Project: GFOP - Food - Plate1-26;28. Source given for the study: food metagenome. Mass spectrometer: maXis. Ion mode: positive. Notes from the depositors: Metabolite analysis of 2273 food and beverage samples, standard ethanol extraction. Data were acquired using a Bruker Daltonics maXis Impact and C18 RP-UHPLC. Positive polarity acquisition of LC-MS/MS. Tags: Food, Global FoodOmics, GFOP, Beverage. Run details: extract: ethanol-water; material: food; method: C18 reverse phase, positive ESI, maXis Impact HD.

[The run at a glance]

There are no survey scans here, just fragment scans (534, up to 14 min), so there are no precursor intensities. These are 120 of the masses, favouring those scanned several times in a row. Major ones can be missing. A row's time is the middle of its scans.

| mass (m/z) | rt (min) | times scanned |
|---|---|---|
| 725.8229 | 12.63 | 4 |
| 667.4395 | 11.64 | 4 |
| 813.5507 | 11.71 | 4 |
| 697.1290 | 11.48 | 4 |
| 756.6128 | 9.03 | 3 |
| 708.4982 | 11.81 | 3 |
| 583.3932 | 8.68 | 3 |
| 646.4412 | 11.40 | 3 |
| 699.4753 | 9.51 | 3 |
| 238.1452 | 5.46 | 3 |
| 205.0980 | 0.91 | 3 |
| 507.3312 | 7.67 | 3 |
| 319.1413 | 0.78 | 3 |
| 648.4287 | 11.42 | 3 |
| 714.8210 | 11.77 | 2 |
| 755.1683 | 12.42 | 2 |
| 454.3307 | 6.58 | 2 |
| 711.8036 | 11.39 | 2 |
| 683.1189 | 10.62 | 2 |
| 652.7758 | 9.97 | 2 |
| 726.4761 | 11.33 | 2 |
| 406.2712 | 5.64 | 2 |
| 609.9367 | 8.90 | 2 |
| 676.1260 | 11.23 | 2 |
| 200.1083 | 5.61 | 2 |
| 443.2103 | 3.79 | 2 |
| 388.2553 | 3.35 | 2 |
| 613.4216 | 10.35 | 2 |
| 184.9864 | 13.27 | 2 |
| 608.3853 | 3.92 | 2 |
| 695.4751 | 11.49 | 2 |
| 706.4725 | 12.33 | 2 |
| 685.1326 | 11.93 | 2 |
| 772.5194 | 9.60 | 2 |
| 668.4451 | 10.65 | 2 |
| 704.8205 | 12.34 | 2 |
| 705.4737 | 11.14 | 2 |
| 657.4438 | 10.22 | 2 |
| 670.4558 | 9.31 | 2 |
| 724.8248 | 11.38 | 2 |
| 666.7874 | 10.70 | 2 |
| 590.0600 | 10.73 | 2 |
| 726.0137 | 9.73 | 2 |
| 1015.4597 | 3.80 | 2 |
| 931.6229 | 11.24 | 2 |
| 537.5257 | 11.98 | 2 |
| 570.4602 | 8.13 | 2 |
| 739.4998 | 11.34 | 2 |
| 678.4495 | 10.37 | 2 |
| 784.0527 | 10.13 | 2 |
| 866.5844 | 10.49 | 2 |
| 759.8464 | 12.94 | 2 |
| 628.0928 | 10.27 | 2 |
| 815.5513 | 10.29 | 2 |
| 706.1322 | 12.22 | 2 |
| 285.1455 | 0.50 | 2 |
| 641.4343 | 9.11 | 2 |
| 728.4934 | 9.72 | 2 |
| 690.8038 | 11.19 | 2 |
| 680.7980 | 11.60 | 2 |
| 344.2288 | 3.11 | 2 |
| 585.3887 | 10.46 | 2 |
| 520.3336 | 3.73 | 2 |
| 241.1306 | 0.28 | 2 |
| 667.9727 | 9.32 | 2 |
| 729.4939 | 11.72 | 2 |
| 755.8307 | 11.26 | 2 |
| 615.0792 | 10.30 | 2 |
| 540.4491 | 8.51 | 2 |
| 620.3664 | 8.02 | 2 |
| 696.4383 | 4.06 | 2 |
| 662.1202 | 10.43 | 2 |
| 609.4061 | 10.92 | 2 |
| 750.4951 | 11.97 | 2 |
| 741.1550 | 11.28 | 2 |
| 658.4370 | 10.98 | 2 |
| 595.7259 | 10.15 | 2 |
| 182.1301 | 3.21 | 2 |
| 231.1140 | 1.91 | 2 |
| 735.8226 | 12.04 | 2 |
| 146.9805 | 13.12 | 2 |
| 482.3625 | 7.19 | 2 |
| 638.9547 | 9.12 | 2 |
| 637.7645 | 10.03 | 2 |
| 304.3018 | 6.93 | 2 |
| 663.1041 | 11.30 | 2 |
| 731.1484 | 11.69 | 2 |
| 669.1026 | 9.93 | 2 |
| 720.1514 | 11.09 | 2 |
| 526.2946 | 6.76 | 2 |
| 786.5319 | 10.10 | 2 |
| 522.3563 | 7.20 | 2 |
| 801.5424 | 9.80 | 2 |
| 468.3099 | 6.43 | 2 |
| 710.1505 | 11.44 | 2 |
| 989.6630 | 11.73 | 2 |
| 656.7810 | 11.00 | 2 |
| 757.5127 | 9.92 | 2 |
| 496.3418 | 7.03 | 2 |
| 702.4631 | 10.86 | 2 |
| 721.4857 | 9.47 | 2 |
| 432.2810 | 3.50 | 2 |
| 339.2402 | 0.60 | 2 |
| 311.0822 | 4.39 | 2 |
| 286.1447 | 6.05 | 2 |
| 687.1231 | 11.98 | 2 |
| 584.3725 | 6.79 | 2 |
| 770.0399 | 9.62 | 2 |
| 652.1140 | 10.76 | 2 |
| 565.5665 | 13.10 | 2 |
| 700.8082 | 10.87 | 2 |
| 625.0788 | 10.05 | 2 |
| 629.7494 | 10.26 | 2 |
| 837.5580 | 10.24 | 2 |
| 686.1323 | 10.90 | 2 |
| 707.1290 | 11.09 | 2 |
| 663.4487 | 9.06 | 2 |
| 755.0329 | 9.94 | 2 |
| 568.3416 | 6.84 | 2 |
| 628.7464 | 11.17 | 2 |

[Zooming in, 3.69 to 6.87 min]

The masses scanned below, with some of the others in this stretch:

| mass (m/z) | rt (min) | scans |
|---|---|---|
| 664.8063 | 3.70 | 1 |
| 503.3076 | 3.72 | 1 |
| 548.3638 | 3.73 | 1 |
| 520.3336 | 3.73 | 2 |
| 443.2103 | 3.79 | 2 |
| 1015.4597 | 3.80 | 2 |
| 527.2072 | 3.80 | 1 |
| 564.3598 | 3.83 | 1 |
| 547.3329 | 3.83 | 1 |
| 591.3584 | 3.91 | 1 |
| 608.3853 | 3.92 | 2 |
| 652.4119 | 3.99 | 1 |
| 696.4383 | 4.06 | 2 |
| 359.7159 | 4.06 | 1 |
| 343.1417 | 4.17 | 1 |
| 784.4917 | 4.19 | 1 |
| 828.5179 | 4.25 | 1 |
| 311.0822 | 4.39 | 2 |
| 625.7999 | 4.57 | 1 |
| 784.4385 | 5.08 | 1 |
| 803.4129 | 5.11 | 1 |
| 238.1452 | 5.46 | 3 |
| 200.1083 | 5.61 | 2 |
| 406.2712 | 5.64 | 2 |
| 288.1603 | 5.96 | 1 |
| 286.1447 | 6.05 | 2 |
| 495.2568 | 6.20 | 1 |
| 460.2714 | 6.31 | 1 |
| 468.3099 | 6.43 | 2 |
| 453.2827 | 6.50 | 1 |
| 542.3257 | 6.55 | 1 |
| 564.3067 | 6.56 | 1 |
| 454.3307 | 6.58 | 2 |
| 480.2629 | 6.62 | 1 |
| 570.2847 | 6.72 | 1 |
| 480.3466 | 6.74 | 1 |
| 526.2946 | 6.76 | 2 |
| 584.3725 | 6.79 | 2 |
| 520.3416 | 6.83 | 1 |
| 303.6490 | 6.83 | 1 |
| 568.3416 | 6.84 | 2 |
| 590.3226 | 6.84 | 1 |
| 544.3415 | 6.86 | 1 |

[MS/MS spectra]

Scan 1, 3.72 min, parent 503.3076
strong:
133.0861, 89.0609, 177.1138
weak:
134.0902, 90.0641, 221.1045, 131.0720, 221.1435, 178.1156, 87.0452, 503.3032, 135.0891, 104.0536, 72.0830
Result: [M+H]+, C22H46O12, C(COCCOCCOCCOCCOCCOCCOCCO)OCCOCCOCCO, undecaethylene glycol [level 2]. Compound class: Organic oxygen compounds > Organooxygen compounds.
Assigned peaks: 87.0452 C4H7O2+; 89.0609 C4H9O2+ (*CCOCCO); 131.0720 C6H11O3+; 133.0861 C6H13O3+ (*CCOCCOCCO); 177.1138 C8H17O4+ (*CCOCCOCCOCCO)

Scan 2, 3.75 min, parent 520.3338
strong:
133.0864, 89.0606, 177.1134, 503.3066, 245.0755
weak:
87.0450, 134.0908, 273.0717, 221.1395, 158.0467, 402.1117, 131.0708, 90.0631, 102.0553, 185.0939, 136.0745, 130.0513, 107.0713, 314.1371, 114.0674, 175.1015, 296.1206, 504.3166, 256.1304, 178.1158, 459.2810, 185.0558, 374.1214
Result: Appears at about the same time as scan 1, and together they fit one molecule, C22H46O12, as [M+H]+ there and [M+NH4]+ here. The ion is then C22H50NO12+.
Assigned peaks: 87.0450 C4H7O2+; 89.0606 C4H9O2+; 131.0708 C6H11O3+; 133.0864 C6H13O3+; 158.0467 C6H8NO4+; 177.1134 C8H17O4+; 221.1395 C10H21O5+

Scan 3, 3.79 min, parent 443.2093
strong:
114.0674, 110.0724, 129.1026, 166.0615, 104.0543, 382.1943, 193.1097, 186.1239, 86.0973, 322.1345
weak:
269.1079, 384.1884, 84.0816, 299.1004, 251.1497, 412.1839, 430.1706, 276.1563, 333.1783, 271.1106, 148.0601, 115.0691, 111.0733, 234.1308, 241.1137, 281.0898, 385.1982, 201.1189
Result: Small ions: 86.0973 C5H12N+, 84.0816 C5H10N+. No formula scored well. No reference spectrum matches.

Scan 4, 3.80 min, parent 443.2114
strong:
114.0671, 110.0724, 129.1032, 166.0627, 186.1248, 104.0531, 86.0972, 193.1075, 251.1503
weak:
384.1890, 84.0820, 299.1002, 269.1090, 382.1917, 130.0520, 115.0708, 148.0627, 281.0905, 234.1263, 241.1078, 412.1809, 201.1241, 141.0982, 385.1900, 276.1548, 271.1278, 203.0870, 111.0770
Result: Small ions: 86.0972 C5H12N+, 84.0820 C5H10N+. No formula scored well. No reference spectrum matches.

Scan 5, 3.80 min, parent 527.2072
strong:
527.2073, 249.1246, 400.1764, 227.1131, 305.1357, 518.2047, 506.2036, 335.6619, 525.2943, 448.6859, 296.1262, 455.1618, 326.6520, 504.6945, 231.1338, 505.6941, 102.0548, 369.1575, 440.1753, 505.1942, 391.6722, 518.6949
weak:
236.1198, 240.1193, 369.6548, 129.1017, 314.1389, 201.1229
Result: Small ions: 102.0548 C4H8NO2+. No formula scored well. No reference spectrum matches.

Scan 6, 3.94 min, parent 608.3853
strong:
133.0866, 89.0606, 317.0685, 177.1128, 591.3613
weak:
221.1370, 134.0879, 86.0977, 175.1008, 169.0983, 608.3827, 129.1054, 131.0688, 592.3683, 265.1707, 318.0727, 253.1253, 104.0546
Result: C26H54O14, seen as [M+NH4]+; assigned to HO-PEG13-OH, OCCOCCOCCOCCOCCOCCOCCOCCOCCOCCOCCOCCOCCO. (p = 0.94). Likely class: Organooxygen compounds.
Assigned peaks: 89.0606 C4H9O2+ (*CCOCCO); 133.0866 C6H13O3+ (*CCOCCOCCO); 177.1128 C8H17O4+ (*CCOCCOCCOCCO); 253.1253 C17H17O2+; 591.3613 C26H55O14+ loss of NH3; 608.3827 precursor
Structure candidates for C26H54O14 [M+NH4]+, most likely first: HO-PEG13-OH, OCCOCCOCCOCCOCCOCCOCCOCCOCCOCCOCCOCCOCCO: 0.94; none of these: 0.06

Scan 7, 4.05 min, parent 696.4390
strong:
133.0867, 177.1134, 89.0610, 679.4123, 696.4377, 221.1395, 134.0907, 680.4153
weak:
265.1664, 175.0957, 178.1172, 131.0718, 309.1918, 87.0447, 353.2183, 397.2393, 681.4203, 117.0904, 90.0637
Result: [M+NH4]+ of C30H62O16, probably HO-PEG15-OH, OCCOCCOCCOCCOCCOCCOCCOCCOCCOCCOCCOCCOCCOCCOCCO. (p = 0.76). Likely class: Organooxygen compounds.
Assigned peaks: 89.0610 C4H9O2+ (*CCOCCO); 131.0718 C6H11O3+; 133.0867 C6H13O3+ (*CCOCCOCCO); 177.1134 C8H17O4+ (*CCOCCOCCOCCO); 221.1395 C10H21O5+ (*CCOCCOCCOCCOCCO); 265.1664 C12H25O6+ (*CCOCCOCCOCCOCCOCCO); 309.1918 C14H29O7+ (*CCOCCOCCOCCOCCOCCOCCO); 679.4123 C30H63O16+ loss of NH3; 696.4377 precursor
Structure candidates for C30H62O16 [M+NH4]+, most likely first: HO-PEG15-OH, OCCOCCOCCOCCOCCOCCOCCOCCOCCOCCOCCOCCOCCOCCOCCO: 0.76; none of these: 0.24

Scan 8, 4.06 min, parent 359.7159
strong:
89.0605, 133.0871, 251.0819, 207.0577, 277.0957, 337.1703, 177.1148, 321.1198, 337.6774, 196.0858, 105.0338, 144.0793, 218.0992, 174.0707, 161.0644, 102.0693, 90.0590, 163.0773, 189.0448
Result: Small ions: 133.0871 C6H13O3+, 89.0605 C4H9O2+. Often a marker: 133.0871 (polyethylene glycol unit), 89.0605 (polyethylene glycol unit); isomers are possible. No formula scored well. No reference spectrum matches.

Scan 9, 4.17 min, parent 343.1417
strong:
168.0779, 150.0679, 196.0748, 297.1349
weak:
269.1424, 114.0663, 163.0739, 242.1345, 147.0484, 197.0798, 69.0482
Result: Tentative formulas, best first: C17H19N4O4+, score 0.72. The first would be C17H18N4O4 as [M+H]+. Assuming C17H19N4O4+: assigned ions: 297.1349 C16H17N4O2+, 269.1424 C15H17N4O+, 168.0779 C7H10N3O2+, 150.0679 C7H8N3O+, 114.0663 C4H8N3O+. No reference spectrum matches.

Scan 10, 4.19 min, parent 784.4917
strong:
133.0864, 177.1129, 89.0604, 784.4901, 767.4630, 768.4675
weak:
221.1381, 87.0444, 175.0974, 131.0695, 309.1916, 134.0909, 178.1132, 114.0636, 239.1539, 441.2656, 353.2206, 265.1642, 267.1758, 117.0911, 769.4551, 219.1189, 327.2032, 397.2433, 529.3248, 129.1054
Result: [M+NH4]+ of C34H70O18, probably HO-PEG17-OH, OCCOCCOCCOCCOCCOCCOCCOCCOCCOCCOCCOCCOCCOCCOCCOCCOCCO. (p = 0.80). Likely class: Organooxygen compounds.
Assigned peaks: 87.0444 C4H7O2+; 89.0604 C4H9O2+ (*CCOCCO); 133.0864 C6H13O3+ (*CCOCCOCCO); 175.0974 C8H15O4+; 177.1129 C8H17O4+ (*CCOCCOCCOCCO); 309.1916 C14H29O7+ (*CCOCCOCCOCCOCCOCCOCCO); 784.4901 precursor
Structure candidates for C34H70O18 [M+NH4]+, most likely first: HO-PEG17-OH, OCCOCCOCCOCCOCCOCCOCCOCCOCCOCCOCCOCCOCCOCCOCCOCCOCCO: 0.80; none of these: 0.20

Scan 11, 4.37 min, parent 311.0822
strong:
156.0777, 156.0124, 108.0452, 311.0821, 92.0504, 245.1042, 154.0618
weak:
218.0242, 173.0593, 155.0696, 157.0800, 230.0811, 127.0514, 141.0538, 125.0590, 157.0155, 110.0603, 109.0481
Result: [M+H]+ of C12H14N4O4S, probably Sulfadimethoxine, COc1cc(NS(=O)(=O)c2ccc(N)cc2)nc(OC)n1. (p = 0.79). Likely class: Benzene and substituted derivatives.
Assigned peaks: 92.0504 C6H6N+ (*c1ccc(N)cc1); 108.0452 C6H6NO+; 127.0514 C5H7N2O2+ loss of C7H8N2O2S; 154.0618 C6H8N3O2+ (*Nc1cc(OC)nc(OC)n1); 156.0124 C6H6NO2S+ (*S(=O)(=O)c1ccc(N)cc1); 156.0777 C6H10N3O2+ (*Nc1cc(OC)nc(OC)n1); 218.0242 C6H8N3O4S+ (*S(=O)(=O)Nc1cc(OC)nc(OC)n1); 245.1042 C12H13N4O2+ loss of H2O2S; 311.0821 precursor
Structure candidates for C12H14N4O4S [M+H]+, most likely first: Sulfadimethoxine, COc1cc(NS(=O)(=O)c2ccc(N)cc2)nc(OC)n1: 0.79; sulphamoprine, COc1cc(OC)nc(NS(=O)(=O)c2ccc(N)cc2)n1: 0.09; Sulfadoxine, COc1ncnc(NS(=O)(=O)c2ccc(N)cc2)c1OC: 0.05; none of these: 0.07

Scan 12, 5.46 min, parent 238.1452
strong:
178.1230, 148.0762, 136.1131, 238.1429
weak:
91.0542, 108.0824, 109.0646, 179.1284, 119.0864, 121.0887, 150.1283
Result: Likely formula C13H19NO3 ([M+H]+, ion C13H20NO3+). (p = 0.85).
Assigned peaks: 91.0542 C7H7+ loss of C6H13NO3; 108.0824 C7H10N+ loss of C6H10O3; 109.0646 C7H9O+ loss of C6H11NO2; 119.0864 C9H11+ loss of C4H9NO3; 136.1131 C9H14N+ loss of C4H6O3; 148.0762 C9H10NO+ loss of C4H10O2; 150.1283 C10H16N+ loss of C3H4O3; 178.1230 C11H16NO+ loss of C2H4O2; 238.1429 precursor

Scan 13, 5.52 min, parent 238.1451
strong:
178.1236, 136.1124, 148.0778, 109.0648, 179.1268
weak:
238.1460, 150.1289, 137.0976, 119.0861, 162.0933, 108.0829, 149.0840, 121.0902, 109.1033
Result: Likely formula C13H19NO3 ([M+H]+, ion C13H20NO3+). (p = 0.85).
Assigned peaks: 109.0648 C7H9O+ loss of C6H11NO2; 119.0861 C9H11+ loss of C4H9NO3; 136.1124 C9H14N+ loss of C4H6O3; 137.0976 C9H13O+ loss of C4H7NO2; 150.1289 C10H16N+ loss of C3H4O3; 162.0933 C10H12NO+ loss of C3H8O2; 178.1236 C11H16NO+ loss of C2H4O2; 238.1460 precursor

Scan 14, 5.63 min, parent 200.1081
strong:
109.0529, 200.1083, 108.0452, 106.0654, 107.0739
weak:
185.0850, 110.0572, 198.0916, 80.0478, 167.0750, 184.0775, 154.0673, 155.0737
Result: Likely formula C13H13NO ([M+H]+, ion C13H14NO+). (p = 0.99). Likely class: Benzene and substituted derivatives.
Assigned peaks: 106.0654 C7H8N+ loss of C6H6O; 107.0739 C7H9N+•; 108.0452 C6H6NO+ loss of C7H8; 109.0529 C6H7NO+•; 200.1083 precursor

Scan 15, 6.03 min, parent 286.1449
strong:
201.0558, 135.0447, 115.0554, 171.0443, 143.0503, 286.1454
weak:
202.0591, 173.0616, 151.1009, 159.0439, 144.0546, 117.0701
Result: [M+H]+ of Piperine (C17H19NO3); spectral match. O=C(C=CC=Cc1ccc2c(c1)OCO2)N1CCCCC1 No standard was run, so an isomer is possible. (Alkaloids and derivatives).
Assigned peaks: 115.0554 C9H7+ loss of C8H13NO3; 135.0447 C8H7O2+ loss of C9H13NO; 143.0503 C10H7O+ loss of C7H13NO2; 171.0443 C11H7O2+ loss of C6H13NO; 173.0616 C11H9O2+ (*C=CC=Cc1ccc2c(c1)OCO2); 201.0558 C12H9O3+ (*C(=O)C=CC=Cc1ccc2c(c1)OCO2); 286.1454 precursor

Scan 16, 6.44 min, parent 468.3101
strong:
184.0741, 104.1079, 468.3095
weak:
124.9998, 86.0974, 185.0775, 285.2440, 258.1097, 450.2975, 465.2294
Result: Fragments are those of a lysophosphatidylcholine. Mass fits LPC 14:0, C22H46NO7P, as [M+H]+. The spectrum gives chain length, not branching or attachment site.
Assigned peaks: 86.0974 C5H12N+; 104.1079 C5H14NO+; 124.9998 C2H6O4P+; 184.0741 C5H15NO4P+; 285.2440 C17H33O3+ loss of C5H14NO4P; 468.3095 precursor

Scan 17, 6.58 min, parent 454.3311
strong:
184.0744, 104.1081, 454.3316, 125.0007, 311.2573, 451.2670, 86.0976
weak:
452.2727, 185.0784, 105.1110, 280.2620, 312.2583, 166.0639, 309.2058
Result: Probably LPC O-14:0, C22H48NO6P, as [M+H]+. (p = 0.78).
Assigned peaks: 86.0976 C5H12N+; 104.1081 C5H14NO+; 125.0007 C2H6O4P+; 184.0744 C5H15NO4P+; 454.3316 precursor

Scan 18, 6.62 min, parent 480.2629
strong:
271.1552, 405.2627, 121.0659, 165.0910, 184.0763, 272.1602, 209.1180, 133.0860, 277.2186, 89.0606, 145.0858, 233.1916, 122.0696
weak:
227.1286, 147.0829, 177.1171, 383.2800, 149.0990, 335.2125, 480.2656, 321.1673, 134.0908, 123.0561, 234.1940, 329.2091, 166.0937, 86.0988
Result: Small ions: 121.0659 C8H9O+, 89.0606 C4H9O2+. No formula scored well. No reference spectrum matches.

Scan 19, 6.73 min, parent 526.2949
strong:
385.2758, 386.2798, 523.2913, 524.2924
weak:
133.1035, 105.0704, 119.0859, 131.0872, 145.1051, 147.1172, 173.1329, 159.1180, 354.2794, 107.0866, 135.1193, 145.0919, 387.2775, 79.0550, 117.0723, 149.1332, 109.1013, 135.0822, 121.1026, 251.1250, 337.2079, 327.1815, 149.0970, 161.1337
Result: LPE 22:6, C27H44NO7P, [M+H]+; lysophosphatidylethanolamine by its class-specific fragments.
Assigned peaks: 79.0550 C6H7+; 105.0704 C8H9+; 107.0866 C8H11+; 119.0859 C9H11+; 131.0872 C10H11+; 147.1172 C11H15+; 159.1180 C12H15+; 173.1329 C13H17+; 385.2758 C25H37O3+ loss of C2H8NO4P

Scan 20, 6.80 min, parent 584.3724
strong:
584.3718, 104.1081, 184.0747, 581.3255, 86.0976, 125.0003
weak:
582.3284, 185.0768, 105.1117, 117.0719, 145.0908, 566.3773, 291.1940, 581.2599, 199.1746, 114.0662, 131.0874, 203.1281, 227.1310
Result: [M+H]+ of LPC 23:5, C31H54NO7P (rule-based lipid annotation).
Assigned peaks: 86.0976 C5H12N+; 104.1081 C5H14NO+; 125.0003 C2H6O4P+; 184.0747 C5H15NO4P+; 584.3718 precursor

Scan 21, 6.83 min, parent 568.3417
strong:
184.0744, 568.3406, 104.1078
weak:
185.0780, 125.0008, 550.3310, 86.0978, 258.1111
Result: Fragments are those of a lysophosphatidylcholine. Mass fits LPC 22:6, C30H50NO7P, as [M+H]+.
Assigned peaks: 104.1078 C5H14NO+; 125.0008 C2H6O4P+; 184.0744 C5H15NO4P+; 550.3310 C30H49NO6P+ loss of H2O; 568.3406 precursor

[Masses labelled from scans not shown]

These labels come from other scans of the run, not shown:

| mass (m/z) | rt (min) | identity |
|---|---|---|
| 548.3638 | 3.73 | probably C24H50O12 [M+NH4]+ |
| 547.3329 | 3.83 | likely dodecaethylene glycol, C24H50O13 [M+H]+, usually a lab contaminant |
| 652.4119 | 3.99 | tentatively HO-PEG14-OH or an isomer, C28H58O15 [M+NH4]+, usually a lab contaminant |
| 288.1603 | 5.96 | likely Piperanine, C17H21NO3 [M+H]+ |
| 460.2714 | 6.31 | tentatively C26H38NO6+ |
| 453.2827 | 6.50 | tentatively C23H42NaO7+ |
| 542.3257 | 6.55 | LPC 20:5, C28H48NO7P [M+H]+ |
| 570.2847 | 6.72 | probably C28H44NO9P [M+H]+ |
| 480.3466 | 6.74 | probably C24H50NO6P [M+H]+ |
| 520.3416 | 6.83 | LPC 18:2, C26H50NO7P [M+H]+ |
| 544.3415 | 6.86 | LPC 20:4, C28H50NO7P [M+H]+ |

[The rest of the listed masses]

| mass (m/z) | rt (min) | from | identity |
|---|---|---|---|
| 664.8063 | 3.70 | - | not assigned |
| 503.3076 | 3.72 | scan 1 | putatively undecaethylene glycol, C22H46O12 [M+H]+, usually a lab contaminant |
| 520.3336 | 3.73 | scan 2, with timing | probably [M+NH4]+ of the molecule that gives 503.3076 (putatively undecaethylene glycol), usually a lab contaminant |
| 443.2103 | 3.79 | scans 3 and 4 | not assigned |
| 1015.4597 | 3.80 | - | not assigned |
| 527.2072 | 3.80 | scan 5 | not assigned |
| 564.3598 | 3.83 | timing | probably [M+NH4]+ of the molecule that gives 547.3329 (likely dodecaethylene glycol), usually a lab contaminant |
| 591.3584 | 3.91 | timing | probably [M+H]+ of the molecule that gives 608.3853 (HO-PEG13-OH), usually a lab contaminant |
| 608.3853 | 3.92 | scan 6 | HO-PEG13-OH, C26H54O14 [M+NH4]+, usually a lab contaminant |
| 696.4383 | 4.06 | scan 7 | likely HO-PEG15-OH, C30H62O16 [M+NH4]+, usually a lab contaminant |
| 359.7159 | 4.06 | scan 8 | not assigned |
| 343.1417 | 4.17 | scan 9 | not assigned |
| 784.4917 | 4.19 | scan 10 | likely HO-PEG17-OH, C34H70O18 [M+NH4]+, usually a lab contaminant |
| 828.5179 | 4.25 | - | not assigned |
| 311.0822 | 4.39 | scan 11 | likely Sulfadimethoxine, C12H14N4O4S [M+H]+, often an added standard |
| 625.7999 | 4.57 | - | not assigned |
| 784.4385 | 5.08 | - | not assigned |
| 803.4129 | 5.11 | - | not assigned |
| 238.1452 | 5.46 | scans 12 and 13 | probably C13H19NO3 [M+H]+ |
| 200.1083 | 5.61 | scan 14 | probably C13H13NO [M+H]+ |
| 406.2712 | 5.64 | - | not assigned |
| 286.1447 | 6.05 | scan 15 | putatively Piperine, C17H19NO3 [M+H]+ |
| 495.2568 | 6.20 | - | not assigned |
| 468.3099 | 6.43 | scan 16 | LPC 14:0, C22H46NO7P [M+H]+ |
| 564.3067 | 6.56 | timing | probably [M+Na]+ of the molecule that gives 542.3257 (LPC 20:5) |
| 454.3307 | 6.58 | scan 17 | likely LPC O-14:0, C22H48NO6P [M+H]+ |
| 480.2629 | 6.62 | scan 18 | not assigned |
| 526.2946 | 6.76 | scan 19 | LPE 22:6, C27H44NO7P [M+H]+ |
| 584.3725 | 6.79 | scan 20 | LPC 23:5, C31H54NO7P [M+H]+ |
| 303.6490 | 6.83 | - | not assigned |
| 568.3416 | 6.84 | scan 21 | LPC 22:6, C30H50NO7P [M+H]+ |
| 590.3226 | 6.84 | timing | probably [M+Na]+ of the molecule that gives 568.3416 (LPC 22:6) |

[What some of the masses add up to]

- At 3.72 min, 2 masses probably come from one molecule, putatively undecaethylene glycol (C22H46O12), usually a lab contaminant: 503.3076 [M+H]+ and 520.3336 [M+NH4]+.
- At 3.83 min, 2 masses probably come from one molecule, likely dodecaethylene glycol (C24H50O13), usually a lab contaminant: 547.3329 [M+H]+ and 564.3598 [M+NH4]+.
- At 3.92 min, 2 masses probably come from one molecule, HO-PEG13-OH (C26H54O14), usually a lab contaminant: 608.3853 [M+NH4]+ and 591.3584 [M+H]+.
- At 6.55 min, 2 masses probably come from one molecule, LPC 20:5 (C28H48NO7P): 542.3257 [M+H]+ and 564.3067 [M+Na]+.
- At 6.84 min, 2 masses probably come from one molecule, LPC 22:6 (C30H50NO7P): 568.3416 [M+H]+ and 590.3226 [M+Na]+.